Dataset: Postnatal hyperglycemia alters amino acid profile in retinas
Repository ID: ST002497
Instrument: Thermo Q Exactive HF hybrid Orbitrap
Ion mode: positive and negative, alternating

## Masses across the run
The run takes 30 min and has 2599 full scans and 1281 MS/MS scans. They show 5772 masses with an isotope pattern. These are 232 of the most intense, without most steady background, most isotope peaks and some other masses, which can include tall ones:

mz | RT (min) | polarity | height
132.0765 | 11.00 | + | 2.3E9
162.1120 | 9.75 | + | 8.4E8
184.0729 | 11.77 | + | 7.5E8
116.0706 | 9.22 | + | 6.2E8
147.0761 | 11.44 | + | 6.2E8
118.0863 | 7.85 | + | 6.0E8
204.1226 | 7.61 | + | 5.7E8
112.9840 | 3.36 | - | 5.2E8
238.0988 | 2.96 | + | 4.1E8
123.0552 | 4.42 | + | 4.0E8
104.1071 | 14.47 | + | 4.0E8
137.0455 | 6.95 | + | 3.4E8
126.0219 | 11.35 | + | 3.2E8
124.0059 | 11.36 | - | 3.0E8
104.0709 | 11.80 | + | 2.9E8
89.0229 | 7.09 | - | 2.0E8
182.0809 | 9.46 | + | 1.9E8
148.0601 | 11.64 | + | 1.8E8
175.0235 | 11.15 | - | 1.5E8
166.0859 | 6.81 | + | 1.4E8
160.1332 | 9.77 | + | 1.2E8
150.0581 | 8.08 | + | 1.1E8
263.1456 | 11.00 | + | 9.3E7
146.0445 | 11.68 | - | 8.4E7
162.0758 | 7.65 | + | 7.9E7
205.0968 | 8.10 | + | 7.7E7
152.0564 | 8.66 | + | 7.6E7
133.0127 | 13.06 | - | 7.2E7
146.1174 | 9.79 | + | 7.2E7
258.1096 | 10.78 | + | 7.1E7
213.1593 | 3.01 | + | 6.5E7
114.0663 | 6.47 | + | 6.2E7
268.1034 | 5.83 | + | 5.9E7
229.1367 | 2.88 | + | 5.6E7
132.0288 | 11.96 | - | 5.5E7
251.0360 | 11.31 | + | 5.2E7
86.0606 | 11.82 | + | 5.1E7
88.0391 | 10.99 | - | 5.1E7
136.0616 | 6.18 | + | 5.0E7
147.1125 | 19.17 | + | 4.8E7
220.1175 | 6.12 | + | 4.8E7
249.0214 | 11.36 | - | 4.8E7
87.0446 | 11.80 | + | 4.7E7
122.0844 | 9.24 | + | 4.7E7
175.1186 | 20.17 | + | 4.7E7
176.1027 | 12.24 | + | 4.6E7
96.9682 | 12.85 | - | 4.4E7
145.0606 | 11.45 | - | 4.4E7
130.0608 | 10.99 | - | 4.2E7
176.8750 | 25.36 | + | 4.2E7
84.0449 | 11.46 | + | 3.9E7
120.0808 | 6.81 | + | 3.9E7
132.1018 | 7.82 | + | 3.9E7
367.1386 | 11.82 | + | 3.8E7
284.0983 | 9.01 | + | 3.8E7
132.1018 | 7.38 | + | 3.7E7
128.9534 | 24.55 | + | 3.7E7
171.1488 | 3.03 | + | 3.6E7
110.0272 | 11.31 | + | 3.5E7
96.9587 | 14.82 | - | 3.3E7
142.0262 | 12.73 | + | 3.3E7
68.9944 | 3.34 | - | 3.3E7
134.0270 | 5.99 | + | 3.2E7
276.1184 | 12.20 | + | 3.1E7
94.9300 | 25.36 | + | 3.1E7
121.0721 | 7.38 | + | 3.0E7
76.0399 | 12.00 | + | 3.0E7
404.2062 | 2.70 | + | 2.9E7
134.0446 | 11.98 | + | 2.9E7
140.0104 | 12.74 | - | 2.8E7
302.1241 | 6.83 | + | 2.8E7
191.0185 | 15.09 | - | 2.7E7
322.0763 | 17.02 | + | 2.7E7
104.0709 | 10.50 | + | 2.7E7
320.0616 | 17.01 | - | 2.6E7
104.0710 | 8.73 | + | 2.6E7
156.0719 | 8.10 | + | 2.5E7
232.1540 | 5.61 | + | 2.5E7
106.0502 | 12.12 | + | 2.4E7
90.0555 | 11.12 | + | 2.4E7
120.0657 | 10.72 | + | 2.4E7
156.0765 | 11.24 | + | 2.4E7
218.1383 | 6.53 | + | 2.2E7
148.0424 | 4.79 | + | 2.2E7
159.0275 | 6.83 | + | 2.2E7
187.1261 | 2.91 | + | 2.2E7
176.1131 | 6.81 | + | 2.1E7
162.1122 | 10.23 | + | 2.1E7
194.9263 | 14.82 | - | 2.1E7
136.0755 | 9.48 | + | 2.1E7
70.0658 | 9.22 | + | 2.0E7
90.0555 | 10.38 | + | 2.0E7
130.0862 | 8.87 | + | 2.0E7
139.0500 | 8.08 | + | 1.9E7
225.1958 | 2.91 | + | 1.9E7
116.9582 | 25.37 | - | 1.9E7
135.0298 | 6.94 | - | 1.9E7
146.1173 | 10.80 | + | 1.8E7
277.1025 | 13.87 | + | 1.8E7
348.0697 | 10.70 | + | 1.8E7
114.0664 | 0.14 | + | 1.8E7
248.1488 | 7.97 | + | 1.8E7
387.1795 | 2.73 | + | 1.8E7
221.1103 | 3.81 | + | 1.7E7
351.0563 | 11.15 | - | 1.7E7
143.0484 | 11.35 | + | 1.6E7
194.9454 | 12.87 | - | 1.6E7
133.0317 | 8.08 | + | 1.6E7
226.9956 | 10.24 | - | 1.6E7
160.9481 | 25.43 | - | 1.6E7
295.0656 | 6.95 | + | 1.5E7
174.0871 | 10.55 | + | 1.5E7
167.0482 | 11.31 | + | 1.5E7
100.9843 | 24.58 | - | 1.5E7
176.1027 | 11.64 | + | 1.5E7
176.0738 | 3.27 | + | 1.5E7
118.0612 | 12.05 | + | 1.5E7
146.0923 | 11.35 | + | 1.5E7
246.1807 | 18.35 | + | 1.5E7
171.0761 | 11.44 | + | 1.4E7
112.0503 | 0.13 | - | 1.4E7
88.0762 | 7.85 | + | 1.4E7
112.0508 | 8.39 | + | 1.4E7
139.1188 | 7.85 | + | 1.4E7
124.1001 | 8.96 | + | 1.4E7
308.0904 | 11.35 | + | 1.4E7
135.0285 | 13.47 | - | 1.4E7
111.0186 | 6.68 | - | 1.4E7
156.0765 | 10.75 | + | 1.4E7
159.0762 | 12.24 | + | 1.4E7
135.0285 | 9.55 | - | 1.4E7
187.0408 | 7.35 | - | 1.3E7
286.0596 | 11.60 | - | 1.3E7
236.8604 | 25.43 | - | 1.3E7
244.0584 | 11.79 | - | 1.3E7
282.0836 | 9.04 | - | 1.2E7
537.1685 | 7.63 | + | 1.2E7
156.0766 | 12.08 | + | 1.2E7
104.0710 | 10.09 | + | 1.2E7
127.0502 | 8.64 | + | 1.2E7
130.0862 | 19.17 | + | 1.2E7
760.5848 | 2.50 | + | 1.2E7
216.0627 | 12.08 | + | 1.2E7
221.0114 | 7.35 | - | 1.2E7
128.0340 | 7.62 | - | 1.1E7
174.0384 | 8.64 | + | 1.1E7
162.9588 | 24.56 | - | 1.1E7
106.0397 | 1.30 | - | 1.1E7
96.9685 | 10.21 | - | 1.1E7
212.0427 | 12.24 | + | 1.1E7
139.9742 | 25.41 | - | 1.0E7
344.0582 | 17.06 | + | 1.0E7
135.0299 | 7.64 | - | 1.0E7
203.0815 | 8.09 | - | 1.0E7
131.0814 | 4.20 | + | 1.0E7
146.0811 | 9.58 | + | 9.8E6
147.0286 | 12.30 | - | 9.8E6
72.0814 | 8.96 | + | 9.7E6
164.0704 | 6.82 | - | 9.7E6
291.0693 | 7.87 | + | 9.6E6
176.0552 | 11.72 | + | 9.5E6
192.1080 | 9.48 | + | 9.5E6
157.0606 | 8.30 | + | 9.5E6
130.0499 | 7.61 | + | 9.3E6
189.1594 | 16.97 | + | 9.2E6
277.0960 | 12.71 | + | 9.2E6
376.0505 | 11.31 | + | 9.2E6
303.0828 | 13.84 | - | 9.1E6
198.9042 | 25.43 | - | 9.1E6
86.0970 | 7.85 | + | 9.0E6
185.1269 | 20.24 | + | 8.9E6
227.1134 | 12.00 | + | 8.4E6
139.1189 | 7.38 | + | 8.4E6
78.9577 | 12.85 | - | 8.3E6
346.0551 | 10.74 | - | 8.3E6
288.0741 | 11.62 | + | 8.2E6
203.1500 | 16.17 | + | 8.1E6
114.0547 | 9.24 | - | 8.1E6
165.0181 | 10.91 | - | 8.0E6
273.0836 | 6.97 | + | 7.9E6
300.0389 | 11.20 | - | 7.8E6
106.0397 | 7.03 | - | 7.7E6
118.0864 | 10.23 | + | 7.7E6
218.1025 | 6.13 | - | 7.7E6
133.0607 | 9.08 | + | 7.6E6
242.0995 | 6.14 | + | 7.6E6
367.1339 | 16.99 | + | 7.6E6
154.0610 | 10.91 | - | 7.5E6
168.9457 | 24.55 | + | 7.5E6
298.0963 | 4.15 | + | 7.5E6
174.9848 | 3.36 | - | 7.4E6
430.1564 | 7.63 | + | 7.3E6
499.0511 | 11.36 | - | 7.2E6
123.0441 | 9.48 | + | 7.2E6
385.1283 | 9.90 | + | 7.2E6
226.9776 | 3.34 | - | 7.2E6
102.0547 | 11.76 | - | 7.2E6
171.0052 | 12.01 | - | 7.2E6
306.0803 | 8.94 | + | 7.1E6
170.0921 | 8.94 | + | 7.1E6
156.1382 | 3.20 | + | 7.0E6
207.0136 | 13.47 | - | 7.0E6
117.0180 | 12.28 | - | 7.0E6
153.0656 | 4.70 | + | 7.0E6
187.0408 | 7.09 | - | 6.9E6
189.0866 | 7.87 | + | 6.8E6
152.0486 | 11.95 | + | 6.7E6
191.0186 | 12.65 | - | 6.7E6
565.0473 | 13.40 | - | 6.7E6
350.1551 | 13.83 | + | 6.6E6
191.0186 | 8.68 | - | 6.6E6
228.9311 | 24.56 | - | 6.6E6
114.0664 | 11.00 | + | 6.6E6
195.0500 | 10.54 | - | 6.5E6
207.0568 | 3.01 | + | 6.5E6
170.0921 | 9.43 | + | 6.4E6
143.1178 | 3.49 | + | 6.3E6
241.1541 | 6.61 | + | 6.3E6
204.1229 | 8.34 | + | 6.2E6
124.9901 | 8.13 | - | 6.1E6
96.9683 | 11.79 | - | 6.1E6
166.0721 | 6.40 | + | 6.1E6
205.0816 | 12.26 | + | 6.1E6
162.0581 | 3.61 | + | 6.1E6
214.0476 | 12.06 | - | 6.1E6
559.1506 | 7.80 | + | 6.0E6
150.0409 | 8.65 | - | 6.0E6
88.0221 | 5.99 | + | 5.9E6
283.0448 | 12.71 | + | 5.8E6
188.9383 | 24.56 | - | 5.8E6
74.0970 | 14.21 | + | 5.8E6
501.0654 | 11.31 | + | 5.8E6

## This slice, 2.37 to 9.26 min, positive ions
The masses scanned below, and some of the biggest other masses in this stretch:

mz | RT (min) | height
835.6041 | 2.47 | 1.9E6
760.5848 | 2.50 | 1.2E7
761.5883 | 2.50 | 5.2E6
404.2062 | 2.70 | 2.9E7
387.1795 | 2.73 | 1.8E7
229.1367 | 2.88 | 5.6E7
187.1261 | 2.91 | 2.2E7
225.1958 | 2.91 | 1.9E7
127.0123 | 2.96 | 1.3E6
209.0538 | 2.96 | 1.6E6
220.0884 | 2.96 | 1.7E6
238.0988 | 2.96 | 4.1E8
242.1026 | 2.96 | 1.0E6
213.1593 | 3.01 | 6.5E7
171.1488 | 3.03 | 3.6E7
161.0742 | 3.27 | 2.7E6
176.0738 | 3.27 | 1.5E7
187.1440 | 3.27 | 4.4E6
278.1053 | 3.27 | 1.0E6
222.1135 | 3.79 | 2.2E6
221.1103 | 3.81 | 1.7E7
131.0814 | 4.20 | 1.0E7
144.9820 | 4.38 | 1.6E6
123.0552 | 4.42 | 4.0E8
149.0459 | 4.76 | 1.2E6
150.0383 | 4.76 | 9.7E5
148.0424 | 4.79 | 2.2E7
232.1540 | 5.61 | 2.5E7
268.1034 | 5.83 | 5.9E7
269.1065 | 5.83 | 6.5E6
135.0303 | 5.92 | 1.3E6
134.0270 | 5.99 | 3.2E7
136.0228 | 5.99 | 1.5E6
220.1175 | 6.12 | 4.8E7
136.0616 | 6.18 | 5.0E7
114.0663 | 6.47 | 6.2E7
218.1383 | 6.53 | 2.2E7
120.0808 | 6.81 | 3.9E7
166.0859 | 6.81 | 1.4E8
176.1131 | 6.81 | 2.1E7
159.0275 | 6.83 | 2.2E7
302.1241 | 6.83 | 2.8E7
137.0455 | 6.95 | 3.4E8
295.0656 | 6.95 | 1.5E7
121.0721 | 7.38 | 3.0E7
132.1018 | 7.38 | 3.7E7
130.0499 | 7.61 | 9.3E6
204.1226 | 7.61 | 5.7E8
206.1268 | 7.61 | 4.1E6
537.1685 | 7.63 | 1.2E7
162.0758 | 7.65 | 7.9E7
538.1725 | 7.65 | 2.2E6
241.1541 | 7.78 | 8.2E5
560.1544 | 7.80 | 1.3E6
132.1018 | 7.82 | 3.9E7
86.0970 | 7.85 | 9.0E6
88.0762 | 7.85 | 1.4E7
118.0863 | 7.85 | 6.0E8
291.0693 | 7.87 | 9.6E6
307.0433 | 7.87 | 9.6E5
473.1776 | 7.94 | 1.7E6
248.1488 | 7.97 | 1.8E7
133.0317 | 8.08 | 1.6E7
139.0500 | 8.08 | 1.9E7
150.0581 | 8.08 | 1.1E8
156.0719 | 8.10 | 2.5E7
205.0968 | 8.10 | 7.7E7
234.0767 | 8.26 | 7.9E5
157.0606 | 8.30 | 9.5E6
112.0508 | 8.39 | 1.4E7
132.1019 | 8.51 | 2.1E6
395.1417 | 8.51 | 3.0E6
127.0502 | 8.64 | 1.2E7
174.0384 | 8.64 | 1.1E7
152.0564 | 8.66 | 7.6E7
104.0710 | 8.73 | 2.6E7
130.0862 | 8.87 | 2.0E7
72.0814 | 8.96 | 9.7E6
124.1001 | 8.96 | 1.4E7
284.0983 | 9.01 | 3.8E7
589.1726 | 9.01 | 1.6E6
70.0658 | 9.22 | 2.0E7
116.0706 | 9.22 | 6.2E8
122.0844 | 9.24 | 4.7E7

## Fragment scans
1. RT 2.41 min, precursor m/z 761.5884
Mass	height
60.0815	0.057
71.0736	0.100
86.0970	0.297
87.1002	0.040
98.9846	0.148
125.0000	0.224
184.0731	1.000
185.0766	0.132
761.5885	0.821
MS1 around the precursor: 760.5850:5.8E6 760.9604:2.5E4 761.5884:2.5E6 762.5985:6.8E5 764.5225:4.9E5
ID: The ion is C42H83NO8P+. Confidence 0.94. Class: Glycerophospholipids. The selected precursor is its M+1 isotope peak.

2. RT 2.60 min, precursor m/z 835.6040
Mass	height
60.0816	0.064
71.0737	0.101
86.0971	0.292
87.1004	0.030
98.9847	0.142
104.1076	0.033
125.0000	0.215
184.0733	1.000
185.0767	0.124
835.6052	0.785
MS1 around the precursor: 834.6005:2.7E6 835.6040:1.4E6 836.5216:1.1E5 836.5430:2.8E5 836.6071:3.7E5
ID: Likely the lipid PC 40:6 (C48H84NO8P, [M+H]+). The selected precursor is its M+1 isotope peak. Confidence 0.83.

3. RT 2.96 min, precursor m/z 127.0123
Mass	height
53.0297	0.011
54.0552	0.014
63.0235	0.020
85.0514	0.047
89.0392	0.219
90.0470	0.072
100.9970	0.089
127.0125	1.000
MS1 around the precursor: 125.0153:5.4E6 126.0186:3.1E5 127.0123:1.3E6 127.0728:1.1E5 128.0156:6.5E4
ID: Tentative composition C7H6Cl+. The selected precursor is its M+2 isotope peak. Confidence 0.58.

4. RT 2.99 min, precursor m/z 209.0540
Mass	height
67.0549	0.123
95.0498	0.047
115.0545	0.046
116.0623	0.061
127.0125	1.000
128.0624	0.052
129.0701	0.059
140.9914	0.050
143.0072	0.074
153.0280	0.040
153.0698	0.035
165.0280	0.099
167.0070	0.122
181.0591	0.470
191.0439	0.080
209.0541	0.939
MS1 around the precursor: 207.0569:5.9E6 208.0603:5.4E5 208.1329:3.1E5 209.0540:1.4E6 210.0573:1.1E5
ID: The ion is C12H12ClO+. The selected precursor is its M+2 isotope peak.

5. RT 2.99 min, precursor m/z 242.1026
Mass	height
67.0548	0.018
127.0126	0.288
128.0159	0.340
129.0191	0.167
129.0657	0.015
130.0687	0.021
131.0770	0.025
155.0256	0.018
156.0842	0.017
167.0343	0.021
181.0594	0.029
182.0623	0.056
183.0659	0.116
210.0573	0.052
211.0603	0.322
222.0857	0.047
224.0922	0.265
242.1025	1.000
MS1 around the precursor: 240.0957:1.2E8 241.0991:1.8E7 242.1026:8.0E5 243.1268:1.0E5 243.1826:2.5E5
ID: Precursor loses H2O to 224.0922, CH5N to 211.0603. By mass alone: 67.0548 C5H7+.

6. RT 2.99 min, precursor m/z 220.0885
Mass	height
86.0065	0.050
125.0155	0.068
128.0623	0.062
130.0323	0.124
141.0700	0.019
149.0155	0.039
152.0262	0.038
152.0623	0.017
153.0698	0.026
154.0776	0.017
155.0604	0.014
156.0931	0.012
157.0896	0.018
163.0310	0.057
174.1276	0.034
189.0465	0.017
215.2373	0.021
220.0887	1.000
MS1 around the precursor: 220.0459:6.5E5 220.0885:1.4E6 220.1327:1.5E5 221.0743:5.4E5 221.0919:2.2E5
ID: Likely Ketamine, CNC1(c2ccccc2Cl)CCCCC1=O (C13H16ClNO, [M+H-H2O]+). Confidence 0.76. Class: Benzene and substituted derivatives.
Assigned peaks: 125.0155 = C7H6Cl+ chlorobenzyl; 128.0623 = C10H8+•; 141.0700 = C11H9+; 149.0155 = C9H6Cl+; 152.0262 = C8H7ClN+; 154.0776 = C12H10+•; 157.0896 = C11H11N+•; 163.0310 = C10H8Cl+; 189.0465 = C12H10Cl+; 220.0887 = C13H15ClN+ (precursor)
Chance of each structure for C13H16ClNO [M+H-H2O]+: Ketamine, CNC1(c2ccccc2Cl)CCCCC1=O (76%); 1-(2-chlorophenyl)-2-methyliminocyclohexan-1-ol, CN=C1CCCCC1(O)c1ccccc1Cl (4%); other (20%)

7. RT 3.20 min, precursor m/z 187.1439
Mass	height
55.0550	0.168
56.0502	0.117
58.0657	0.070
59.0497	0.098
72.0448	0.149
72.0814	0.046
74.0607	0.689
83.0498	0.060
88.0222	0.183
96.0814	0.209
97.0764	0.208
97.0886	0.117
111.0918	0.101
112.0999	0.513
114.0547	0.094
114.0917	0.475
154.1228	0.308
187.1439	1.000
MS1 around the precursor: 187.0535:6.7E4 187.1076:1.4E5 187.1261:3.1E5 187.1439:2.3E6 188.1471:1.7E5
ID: Ion C9H19N2O2+, likely [M+H]+ of C9H18N2O2; structure open. Confidence 0.89.
Assigned peaks: 55.0550 = C4H7+; 56.0502 = C3H6N+; 58.0657 = C3H8N+; 59.0497 = C3H7O+; 72.0448 = C3H6NO+; 72.0814 = C4H10N+; 74.0607 = C3H8NO+; 83.0498 = C5H7O+; 96.0814 = C6H10N+; 97.0764 = C5H9N2+; 111.0918 = C6H11N2+; 114.0547 = C5H8NO2+; 114.0917 = C6H12NO+; 187.1439 = C9H19N2O2+ (precursor)
Chance of each structure for C9H18N2O2 [M+H]+: CC1(C)CC(=NO)CC(C)(C)N1O (25%); 5-ethyl-3-hydroxy-2,2,4,4-tetramethyl-1-oxidoimidazol-1-ium, CCC1=[N+]([O-])C(C)(C)N(O)C1(C)C (11%); 3-hydroxy-2,2,4,4,6-pentamethyl-1-oxido-5H-pyrimidin-1-ium, CC1=[N+]([O-])C(C)(C)N(O)C(C)(C)C1 (7%); CC1=[N+]([O-])C(C)C(C)N(O)C1(C)C (5%); other (52%)

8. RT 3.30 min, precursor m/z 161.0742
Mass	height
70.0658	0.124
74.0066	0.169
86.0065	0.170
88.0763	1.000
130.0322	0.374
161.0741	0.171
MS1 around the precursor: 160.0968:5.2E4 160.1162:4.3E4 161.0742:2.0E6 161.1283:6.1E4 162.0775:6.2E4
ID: Likely N-methylmorpholine-4-carbothioamide, CNC(=S)N1CCOCC1 (C6H12N2OS, [M+H]+). Confidence 0.71. Class: Oxazinanes.
Assigned peaks: 70.0658 = C4H8N+; 74.0066 = C2H4NS+; 86.0065 = C3H4NS+; 88.0763 = C4H10NO+ from *N1CCOCC1; 130.0322 = C5H8NOS+; 161.0741 = C6H13N2OS+ (precursor)
Chance of each structure for C6H12N2OS [M+H]+: N-methylmorpholine-4-carbothioamide, CNC(=S)N1CCOCC1 (71%); other (29%)

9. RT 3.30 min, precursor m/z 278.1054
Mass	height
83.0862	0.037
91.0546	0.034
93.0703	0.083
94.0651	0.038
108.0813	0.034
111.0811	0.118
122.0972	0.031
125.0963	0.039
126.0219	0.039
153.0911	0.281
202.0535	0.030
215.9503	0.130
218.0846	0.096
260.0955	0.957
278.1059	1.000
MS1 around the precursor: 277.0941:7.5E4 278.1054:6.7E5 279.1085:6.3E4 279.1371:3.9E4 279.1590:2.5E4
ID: Tentative composition C11H20NO5S+. Confidence 0.82.
Assigned peaks: 93.0703 = C7H9+; 111.0811 = C7H11O+; 125.0963 = C8H13O+; 126.0219 = C2H8NO3S+; 153.0911 = C9H13O2+; 218.0846 = C9H16NO3S+; 260.0955 = C11H18NO4S+; 278.1059 = C11H20NO5S+ (precursor)

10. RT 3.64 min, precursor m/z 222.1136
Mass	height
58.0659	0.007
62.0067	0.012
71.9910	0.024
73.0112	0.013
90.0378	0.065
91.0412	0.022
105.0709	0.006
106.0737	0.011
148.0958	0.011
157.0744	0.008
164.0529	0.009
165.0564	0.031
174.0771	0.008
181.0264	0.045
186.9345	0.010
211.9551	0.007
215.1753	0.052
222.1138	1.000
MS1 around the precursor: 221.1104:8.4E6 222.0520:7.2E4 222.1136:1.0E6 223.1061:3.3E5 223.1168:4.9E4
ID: The ion is C12H17N2S+. The selected precursor is its M+1 isotope peak.

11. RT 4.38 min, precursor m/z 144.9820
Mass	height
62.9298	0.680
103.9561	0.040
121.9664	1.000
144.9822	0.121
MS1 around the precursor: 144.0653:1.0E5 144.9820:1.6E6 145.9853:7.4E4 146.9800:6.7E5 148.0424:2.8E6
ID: Likely inorganic or metal-containing ion. Confidence 0.80.

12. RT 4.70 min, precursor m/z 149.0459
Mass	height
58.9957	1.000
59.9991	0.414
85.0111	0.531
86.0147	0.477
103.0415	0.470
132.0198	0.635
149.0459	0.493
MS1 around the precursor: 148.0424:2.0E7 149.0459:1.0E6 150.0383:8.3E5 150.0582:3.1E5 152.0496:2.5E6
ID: The ion is C5H10NO2S+. Confidence 0.98. Class: Carboxylic acids and derivatives. The selected precursor is its M+1 isotope peak.

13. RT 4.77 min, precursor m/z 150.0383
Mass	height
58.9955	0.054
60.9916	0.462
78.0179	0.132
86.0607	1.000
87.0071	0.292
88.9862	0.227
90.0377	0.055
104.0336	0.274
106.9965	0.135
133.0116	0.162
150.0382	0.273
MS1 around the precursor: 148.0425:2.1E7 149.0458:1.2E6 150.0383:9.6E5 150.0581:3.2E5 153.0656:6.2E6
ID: Precursor loses NH3 to 133.0116, CH2O2 to 104.0336.

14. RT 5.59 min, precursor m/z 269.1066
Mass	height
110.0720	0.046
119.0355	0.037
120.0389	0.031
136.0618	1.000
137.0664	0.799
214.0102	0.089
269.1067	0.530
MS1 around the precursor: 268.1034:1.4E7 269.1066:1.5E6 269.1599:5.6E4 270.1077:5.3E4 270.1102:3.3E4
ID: The ion is C10H14N5O4+. Confidence 0.98. Class: Purine nucleosides. The selected precursor is its M+1 isotope peak.

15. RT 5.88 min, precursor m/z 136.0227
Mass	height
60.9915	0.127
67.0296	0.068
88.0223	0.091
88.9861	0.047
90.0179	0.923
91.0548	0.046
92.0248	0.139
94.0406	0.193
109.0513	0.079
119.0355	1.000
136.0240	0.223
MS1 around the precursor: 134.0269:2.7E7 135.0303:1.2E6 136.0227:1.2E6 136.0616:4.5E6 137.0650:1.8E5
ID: Precursor loses CH2O2 to 90.0179. The spectrum may be mixed.

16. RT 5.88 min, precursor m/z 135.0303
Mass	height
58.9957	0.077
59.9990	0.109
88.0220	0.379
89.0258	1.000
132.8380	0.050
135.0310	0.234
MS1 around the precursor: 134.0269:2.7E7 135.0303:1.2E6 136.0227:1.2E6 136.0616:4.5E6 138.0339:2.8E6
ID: Precursor loses CH2O2 to 89.0258, C2H5NO2 to 59.9990.

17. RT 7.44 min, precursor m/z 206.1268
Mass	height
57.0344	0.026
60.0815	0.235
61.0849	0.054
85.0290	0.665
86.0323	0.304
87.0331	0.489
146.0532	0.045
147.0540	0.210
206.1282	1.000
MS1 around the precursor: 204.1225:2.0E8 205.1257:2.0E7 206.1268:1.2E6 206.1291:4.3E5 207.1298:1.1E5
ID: Precursor loses C3H9N to 147.0540.

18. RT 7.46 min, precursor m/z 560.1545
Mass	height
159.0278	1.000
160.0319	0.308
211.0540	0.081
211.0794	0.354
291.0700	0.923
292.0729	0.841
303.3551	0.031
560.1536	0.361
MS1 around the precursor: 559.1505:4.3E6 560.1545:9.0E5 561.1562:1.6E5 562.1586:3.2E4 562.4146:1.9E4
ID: The ion is C20H24N8NaO10+. The selected precursor is its M+1 isotope peak. Confidence 0.96.

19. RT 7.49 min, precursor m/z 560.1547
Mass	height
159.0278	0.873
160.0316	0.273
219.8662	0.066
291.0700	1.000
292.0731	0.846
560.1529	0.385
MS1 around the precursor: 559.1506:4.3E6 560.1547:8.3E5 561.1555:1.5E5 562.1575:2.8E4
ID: The ion is C20H24N8NaO10+. The selected precursor is its M+1 isotope peak. Confidence 0.94.

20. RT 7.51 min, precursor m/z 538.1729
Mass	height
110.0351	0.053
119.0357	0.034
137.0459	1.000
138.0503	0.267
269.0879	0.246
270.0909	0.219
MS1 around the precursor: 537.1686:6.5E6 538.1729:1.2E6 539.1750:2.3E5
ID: The ion is C20H25N8O10+. The selected precursor is its M+1 isotope peak. Confidence 0.92.

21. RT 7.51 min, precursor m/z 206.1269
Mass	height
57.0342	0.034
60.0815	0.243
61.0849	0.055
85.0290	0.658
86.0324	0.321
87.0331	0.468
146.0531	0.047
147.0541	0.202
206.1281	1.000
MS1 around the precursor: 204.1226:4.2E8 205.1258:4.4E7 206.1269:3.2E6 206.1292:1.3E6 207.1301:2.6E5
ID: Precursor loses C3H9N to 147.0541.

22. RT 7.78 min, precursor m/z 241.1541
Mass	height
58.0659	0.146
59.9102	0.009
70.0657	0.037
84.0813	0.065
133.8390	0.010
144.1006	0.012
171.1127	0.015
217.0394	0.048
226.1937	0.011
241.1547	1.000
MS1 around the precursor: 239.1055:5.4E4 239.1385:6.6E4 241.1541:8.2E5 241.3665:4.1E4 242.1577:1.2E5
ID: The ion is C12H21N2O3+. Confidence 0.99.
Assigned peaks: 58.0659 = C3H8N+; 70.0657 = C4H8N+; 84.0813 = C5H10N+; 171.1127 = C8H15N2O2+; 241.1547 = C12H21N2O3+ (precursor)

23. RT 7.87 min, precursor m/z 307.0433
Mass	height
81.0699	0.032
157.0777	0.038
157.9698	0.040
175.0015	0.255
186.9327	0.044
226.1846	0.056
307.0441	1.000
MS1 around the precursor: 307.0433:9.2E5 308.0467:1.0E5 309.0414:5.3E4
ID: Precursor loses C5H8O4 to 175.0015. By mass alone: 81.0699 C6H9+.

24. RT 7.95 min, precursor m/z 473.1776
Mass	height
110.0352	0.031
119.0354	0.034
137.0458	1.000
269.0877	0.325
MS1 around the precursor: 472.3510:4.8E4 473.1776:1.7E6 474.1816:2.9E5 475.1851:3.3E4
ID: By mass alone: 137.0458 C5H5N4O+. Formula candidates: C21H25N6O7+ 0.11.

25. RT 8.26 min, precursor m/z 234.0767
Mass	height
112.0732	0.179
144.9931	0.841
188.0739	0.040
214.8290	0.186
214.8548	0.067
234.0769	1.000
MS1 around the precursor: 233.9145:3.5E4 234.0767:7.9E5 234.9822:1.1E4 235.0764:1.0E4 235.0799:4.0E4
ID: Tentative composition C7H17NNaO4S+. Confidence 0.88. Class: Organic sulfonic acids and derivatives.
Assigned peaks: 112.0732 = C4H11NNaO+; 144.9931 = C3H6NaO3S+; 234.0769 = C7H17NNaO4S+ (precursor)
Chance of each structure for C7H17NO4S [M+Na]+: C[N+](C)(CCO)CCCS(=O)(=O)[O-] (12%); 3-[[(2S)-1-hydroxybutan-2-yl]amino]propane-1-sulfonic acid, CCC(CO)NCCCS(=O)(=O)O (4%); other (84%)

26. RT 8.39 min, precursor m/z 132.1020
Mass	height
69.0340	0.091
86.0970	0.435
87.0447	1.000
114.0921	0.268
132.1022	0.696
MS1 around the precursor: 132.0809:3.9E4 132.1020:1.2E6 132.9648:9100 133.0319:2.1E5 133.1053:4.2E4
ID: Ion C6H14NO2+, likely [M+H]+ of C6H13NO2; structure open. Confidence 0.87.
Assigned peaks: 69.0340 = C4H5O+; 86.0970 = C5H12N+; 87.0447 = C4H7O2+; 114.0921 = C6H12NO+; 132.1022 = C6H14NO2+ (precursor)

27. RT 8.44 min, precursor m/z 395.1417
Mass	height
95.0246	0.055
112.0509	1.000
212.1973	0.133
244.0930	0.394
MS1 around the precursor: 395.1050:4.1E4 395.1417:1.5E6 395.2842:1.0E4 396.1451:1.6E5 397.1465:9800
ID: By mass alone: 112.0509 C4H6N3O+, 95.0246 C4H3N2O+.

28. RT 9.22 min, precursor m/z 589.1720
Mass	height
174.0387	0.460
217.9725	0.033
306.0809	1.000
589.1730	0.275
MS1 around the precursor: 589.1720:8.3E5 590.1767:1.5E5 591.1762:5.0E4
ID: Tentative composition C20H26N10NaO10+. This ion alone may not settle the call. Confidence 0.86.
Assigned peaks: 174.0387 = C5H5N5NaO+; 589.1730 = C20H26N10NaO10+ (precursor)

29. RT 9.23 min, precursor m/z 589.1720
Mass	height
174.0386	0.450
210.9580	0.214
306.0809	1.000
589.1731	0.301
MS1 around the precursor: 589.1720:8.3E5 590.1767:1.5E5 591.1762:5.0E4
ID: Tentative composition C20H26N10NaO10+. This ion alone may not settle the call. Confidence 0.88.
Assigned peaks: 174.0386 = C5H5N5NaO+; 589.1731 = C20H26N10NaO10+ (precursor)

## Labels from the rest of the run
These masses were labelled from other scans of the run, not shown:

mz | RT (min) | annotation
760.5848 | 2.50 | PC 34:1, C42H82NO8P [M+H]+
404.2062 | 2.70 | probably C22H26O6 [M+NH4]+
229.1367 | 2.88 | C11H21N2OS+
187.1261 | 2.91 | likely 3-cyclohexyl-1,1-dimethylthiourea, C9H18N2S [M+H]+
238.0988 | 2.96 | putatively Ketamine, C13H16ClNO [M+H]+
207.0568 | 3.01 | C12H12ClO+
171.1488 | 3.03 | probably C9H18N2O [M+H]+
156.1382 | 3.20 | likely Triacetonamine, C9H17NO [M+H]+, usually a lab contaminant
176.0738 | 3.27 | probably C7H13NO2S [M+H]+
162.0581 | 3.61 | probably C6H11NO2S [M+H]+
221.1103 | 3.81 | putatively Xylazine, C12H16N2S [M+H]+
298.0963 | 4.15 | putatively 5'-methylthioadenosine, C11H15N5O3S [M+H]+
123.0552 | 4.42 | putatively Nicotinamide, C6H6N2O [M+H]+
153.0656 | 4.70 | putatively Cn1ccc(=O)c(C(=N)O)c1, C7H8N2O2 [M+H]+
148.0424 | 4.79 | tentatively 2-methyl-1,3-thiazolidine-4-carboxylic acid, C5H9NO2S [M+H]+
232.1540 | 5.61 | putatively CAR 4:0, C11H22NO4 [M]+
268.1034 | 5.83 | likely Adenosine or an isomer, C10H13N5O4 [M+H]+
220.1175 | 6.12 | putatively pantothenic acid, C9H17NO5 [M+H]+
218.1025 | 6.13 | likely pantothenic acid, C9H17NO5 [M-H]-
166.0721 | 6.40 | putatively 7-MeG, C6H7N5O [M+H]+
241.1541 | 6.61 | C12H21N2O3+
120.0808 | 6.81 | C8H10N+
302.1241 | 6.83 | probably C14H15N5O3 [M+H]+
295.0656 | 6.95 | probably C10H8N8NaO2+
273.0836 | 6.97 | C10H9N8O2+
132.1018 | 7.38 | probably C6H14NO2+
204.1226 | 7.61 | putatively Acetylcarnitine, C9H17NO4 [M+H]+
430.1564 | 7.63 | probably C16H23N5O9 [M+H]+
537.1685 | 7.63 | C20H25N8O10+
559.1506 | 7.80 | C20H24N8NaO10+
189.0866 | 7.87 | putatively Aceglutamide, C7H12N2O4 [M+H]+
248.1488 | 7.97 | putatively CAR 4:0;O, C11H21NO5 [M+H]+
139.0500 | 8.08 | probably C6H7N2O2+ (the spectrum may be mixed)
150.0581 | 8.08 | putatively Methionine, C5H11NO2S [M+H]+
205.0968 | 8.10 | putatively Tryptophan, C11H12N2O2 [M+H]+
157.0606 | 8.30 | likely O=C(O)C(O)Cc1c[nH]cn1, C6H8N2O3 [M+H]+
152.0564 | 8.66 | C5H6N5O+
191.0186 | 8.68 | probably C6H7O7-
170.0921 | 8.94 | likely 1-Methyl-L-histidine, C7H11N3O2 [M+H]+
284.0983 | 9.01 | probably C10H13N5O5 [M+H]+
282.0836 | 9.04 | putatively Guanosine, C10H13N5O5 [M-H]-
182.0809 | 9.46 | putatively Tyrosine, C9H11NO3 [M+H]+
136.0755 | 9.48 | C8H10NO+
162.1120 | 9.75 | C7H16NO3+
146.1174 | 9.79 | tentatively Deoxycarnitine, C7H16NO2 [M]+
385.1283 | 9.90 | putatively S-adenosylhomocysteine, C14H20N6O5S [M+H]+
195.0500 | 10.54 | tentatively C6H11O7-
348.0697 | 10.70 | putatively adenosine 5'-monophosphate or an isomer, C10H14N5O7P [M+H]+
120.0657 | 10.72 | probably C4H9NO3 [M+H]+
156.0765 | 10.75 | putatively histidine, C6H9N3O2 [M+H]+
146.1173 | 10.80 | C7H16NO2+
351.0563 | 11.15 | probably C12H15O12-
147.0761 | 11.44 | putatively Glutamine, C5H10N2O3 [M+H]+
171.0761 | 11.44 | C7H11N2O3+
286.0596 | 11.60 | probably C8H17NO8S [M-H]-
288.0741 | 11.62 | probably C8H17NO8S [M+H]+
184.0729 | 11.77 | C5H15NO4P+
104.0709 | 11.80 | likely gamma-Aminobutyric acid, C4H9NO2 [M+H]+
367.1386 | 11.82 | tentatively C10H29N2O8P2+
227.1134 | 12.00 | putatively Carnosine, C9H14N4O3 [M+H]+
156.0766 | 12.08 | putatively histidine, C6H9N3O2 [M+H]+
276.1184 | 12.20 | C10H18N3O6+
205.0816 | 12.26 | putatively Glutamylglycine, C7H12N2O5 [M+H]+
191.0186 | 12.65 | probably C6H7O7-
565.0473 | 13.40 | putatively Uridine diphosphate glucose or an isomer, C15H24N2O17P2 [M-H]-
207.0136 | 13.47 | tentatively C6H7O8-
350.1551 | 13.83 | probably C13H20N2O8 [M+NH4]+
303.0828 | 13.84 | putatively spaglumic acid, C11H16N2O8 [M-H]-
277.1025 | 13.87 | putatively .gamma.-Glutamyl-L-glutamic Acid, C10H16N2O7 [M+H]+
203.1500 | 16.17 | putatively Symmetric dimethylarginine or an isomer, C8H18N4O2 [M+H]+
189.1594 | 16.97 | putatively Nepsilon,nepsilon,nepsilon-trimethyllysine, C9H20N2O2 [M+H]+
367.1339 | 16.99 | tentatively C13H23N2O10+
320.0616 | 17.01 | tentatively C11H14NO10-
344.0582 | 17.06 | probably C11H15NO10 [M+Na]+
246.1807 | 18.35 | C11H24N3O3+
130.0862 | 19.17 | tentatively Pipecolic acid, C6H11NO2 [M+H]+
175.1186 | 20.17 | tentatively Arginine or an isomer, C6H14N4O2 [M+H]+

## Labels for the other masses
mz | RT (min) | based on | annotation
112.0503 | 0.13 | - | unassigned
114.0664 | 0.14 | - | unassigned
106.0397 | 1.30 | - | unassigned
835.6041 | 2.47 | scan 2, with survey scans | probably an isotope peak of 834.6006
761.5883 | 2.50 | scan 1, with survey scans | probably an isotope peak of 760.5848
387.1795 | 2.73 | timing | probably [M+H]+ of the molecule that gives 404.2062 (C22H26O6)
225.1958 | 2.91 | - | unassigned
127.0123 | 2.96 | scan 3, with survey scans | probably an isotope peak of 125.0153
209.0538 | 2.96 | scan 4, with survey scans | probably an isotope peak of 207.0568
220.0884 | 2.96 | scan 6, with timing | probably [M+H-H2O]+ of the molecule that gives 238.0988 (putatively Ketamine)
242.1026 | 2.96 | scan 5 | unassigned
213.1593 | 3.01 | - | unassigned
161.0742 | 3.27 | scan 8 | likely N-methylmorpholine-4-carbothioamide, C6H12N2OS [M+H]+
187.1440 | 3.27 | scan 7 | probably C9H18N2O2 [M+H]+
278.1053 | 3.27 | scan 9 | tentatively C11H20NO5S+
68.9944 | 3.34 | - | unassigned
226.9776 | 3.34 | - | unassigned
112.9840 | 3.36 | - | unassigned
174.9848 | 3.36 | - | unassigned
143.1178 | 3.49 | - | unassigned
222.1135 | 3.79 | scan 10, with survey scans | probably an isotope peak of 221.1103
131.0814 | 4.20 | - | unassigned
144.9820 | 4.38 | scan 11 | probably an inorganic or metal-containing ion
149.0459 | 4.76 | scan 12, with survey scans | probably an isotope peak of 148.0424
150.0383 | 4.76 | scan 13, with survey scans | probably an isotope peak of 148.0424
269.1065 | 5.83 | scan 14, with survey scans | probably an isotope peak of 268.1034
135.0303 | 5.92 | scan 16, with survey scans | probably an isotope peak of 134.0270
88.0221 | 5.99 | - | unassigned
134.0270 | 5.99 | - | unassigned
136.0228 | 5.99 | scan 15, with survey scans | probably an isotope peak of 134.0270
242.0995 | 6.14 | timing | probably [M+Na]+ of the molecule that gives 220.1175 (putatively pantothenic acid)
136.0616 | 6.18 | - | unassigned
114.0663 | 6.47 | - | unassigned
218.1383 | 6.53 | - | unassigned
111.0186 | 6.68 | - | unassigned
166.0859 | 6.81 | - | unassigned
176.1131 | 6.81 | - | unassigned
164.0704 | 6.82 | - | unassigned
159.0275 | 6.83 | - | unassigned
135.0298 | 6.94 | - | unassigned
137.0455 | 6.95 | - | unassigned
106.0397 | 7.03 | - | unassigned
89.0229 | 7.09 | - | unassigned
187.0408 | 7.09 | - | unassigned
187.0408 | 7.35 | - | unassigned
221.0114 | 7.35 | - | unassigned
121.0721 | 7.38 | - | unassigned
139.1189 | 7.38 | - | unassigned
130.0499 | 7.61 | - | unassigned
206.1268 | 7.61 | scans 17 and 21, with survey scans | probably an isotope peak of 204.1226
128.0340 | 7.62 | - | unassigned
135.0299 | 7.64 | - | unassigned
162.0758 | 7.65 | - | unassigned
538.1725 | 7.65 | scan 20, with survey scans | probably an isotope peak of 537.1685
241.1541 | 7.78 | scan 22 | C12H21N2O3+
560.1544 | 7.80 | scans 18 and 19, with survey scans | probably an isotope peak of 559.1506
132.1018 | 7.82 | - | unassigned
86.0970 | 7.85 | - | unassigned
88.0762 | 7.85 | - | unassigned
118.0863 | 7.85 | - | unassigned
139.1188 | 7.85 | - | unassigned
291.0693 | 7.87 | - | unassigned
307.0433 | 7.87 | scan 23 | unassigned
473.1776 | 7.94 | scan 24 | unassigned
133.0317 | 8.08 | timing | probably [M+H-NH3]+ of the molecule that gives 150.0581 (putatively Methionine)
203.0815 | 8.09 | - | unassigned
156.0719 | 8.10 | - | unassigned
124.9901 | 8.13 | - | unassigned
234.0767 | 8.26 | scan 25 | tentatively C7H17NNaO4S+
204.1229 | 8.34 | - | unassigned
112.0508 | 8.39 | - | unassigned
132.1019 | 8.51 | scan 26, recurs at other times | probably C6H13NO2 [M+H]+ (perhaps background, or a peak's tail)
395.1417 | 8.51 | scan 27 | unassigned
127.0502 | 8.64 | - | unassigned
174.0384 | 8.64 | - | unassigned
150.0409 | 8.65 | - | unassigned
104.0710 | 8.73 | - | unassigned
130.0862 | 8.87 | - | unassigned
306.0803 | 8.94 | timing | probably [M+Na]+ of the molecule that gives 284.0983 (C10H13N5O5)
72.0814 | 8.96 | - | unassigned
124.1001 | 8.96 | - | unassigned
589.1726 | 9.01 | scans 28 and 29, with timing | probably [2M+Na]+ of the molecule that gives 284.0983 (C10H13N5O5)
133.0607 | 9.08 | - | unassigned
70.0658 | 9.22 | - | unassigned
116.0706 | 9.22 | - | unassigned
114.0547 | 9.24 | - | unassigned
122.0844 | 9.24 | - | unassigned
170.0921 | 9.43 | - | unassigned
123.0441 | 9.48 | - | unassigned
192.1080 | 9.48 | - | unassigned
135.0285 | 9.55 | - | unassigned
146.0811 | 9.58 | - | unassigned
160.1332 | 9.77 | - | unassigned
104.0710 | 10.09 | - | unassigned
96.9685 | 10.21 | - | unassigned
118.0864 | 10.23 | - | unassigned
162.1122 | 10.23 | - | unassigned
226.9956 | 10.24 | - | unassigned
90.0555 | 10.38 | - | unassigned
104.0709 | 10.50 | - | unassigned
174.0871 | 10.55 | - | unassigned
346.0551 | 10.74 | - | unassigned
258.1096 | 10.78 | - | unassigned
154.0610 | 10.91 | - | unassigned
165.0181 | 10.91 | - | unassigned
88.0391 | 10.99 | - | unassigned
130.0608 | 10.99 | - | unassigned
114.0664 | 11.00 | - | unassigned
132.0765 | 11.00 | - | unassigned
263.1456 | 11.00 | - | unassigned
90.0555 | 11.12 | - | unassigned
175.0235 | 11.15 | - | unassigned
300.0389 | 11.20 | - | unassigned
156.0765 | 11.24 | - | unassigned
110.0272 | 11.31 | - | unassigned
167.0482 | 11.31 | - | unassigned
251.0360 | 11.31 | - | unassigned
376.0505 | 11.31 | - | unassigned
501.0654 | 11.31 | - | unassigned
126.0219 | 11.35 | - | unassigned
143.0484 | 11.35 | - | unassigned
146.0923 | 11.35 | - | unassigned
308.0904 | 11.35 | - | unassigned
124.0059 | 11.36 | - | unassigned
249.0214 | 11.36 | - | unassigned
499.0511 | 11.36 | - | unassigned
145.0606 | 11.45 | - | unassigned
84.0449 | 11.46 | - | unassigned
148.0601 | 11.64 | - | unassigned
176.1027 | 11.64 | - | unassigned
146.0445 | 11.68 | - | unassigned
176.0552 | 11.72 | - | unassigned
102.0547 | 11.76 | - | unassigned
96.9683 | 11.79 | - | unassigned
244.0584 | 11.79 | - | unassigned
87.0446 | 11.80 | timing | probably [M+H-NH3]+ of the molecule that gives 104.0709 (likely gamma-Aminobutyric acid)
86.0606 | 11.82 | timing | probably [M+H-H2O]+ of the molecule that gives 104.0709 (likely gamma-Aminobutyric acid)
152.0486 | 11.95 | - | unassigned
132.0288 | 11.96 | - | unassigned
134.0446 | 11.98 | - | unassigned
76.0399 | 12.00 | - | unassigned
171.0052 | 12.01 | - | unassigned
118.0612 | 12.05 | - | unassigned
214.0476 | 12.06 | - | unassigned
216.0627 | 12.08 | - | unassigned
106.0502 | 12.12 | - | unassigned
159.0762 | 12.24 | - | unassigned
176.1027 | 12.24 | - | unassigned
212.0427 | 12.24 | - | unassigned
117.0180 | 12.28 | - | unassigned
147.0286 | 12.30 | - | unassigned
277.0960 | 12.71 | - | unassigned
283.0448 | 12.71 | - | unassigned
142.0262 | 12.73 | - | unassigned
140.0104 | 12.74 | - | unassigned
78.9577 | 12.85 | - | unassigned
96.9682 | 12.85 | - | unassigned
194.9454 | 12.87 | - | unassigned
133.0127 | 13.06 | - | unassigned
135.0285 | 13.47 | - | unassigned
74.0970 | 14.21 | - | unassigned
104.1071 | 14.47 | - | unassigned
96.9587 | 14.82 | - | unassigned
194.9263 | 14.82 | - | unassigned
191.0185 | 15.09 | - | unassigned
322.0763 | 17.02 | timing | probably [M+H]+ of the molecule that gives 344.0582 (C11H15NO10)
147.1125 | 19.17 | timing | probably [M+NH4]+ of the molecule that gives 130.0862 (tentatively Pipecolic acid)
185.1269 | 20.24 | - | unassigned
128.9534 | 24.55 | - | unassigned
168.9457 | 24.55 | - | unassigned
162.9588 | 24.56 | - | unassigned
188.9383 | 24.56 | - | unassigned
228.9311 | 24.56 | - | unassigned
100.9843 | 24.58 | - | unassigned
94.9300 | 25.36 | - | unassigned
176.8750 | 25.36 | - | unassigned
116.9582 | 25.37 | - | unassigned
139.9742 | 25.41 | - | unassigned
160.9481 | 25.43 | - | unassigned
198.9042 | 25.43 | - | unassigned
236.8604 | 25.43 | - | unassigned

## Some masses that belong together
- At 2.70 min, 2 masses probably come from one molecule, C22H26O6: 404.2062 [M+NH4]+ and 387.1795 [M+H]+.
- At 2.96 min, 2 masses probably come from one molecule, putatively Ketamine (C13H16ClNO): 238.0988 [M+H]+ and 220.0884 [M+H-H2O]+.
- At 6.12 min, 2 masses probably come from one molecule, putatively pantothenic acid (C9H17NO5): 220.1175 [M+H]+ and 242.0995 [M+Na]+.
- At 8.08 min, 2 masses probably come from one molecule, putatively Methionine (C5H11NO2S): 150.0581 [M+H]+ and 133.0317 [M+H-NH3]+.
- At 9.01 min, 3 masses probably come from one molecule, C10H13N5O5: 284.0983 [M+H]+, 306.0803 [M+Na]+ and 589.1726 [2M+Na]+.
- At 11.80 min, 3 masses probably come from one molecule, likely gamma-Aminobutyric acid (C4H9NO2): 104.0709 [M+H]+, 86.0606 [M+H-H2O]+ and 87.0446 [M+H-NH3]+.
- At 17.06 min, 2 masses probably come from one molecule, C11H15NO10: 344.0582 [M+Na]+ and 322.0763 [M+H]+.
- At 19.17 min, 2 masses probably come from one molecule, tentatively Pipecolic acid (C6H11NO2): 130.0862 [M+H]+ and 147.1125 [M+NH4]+.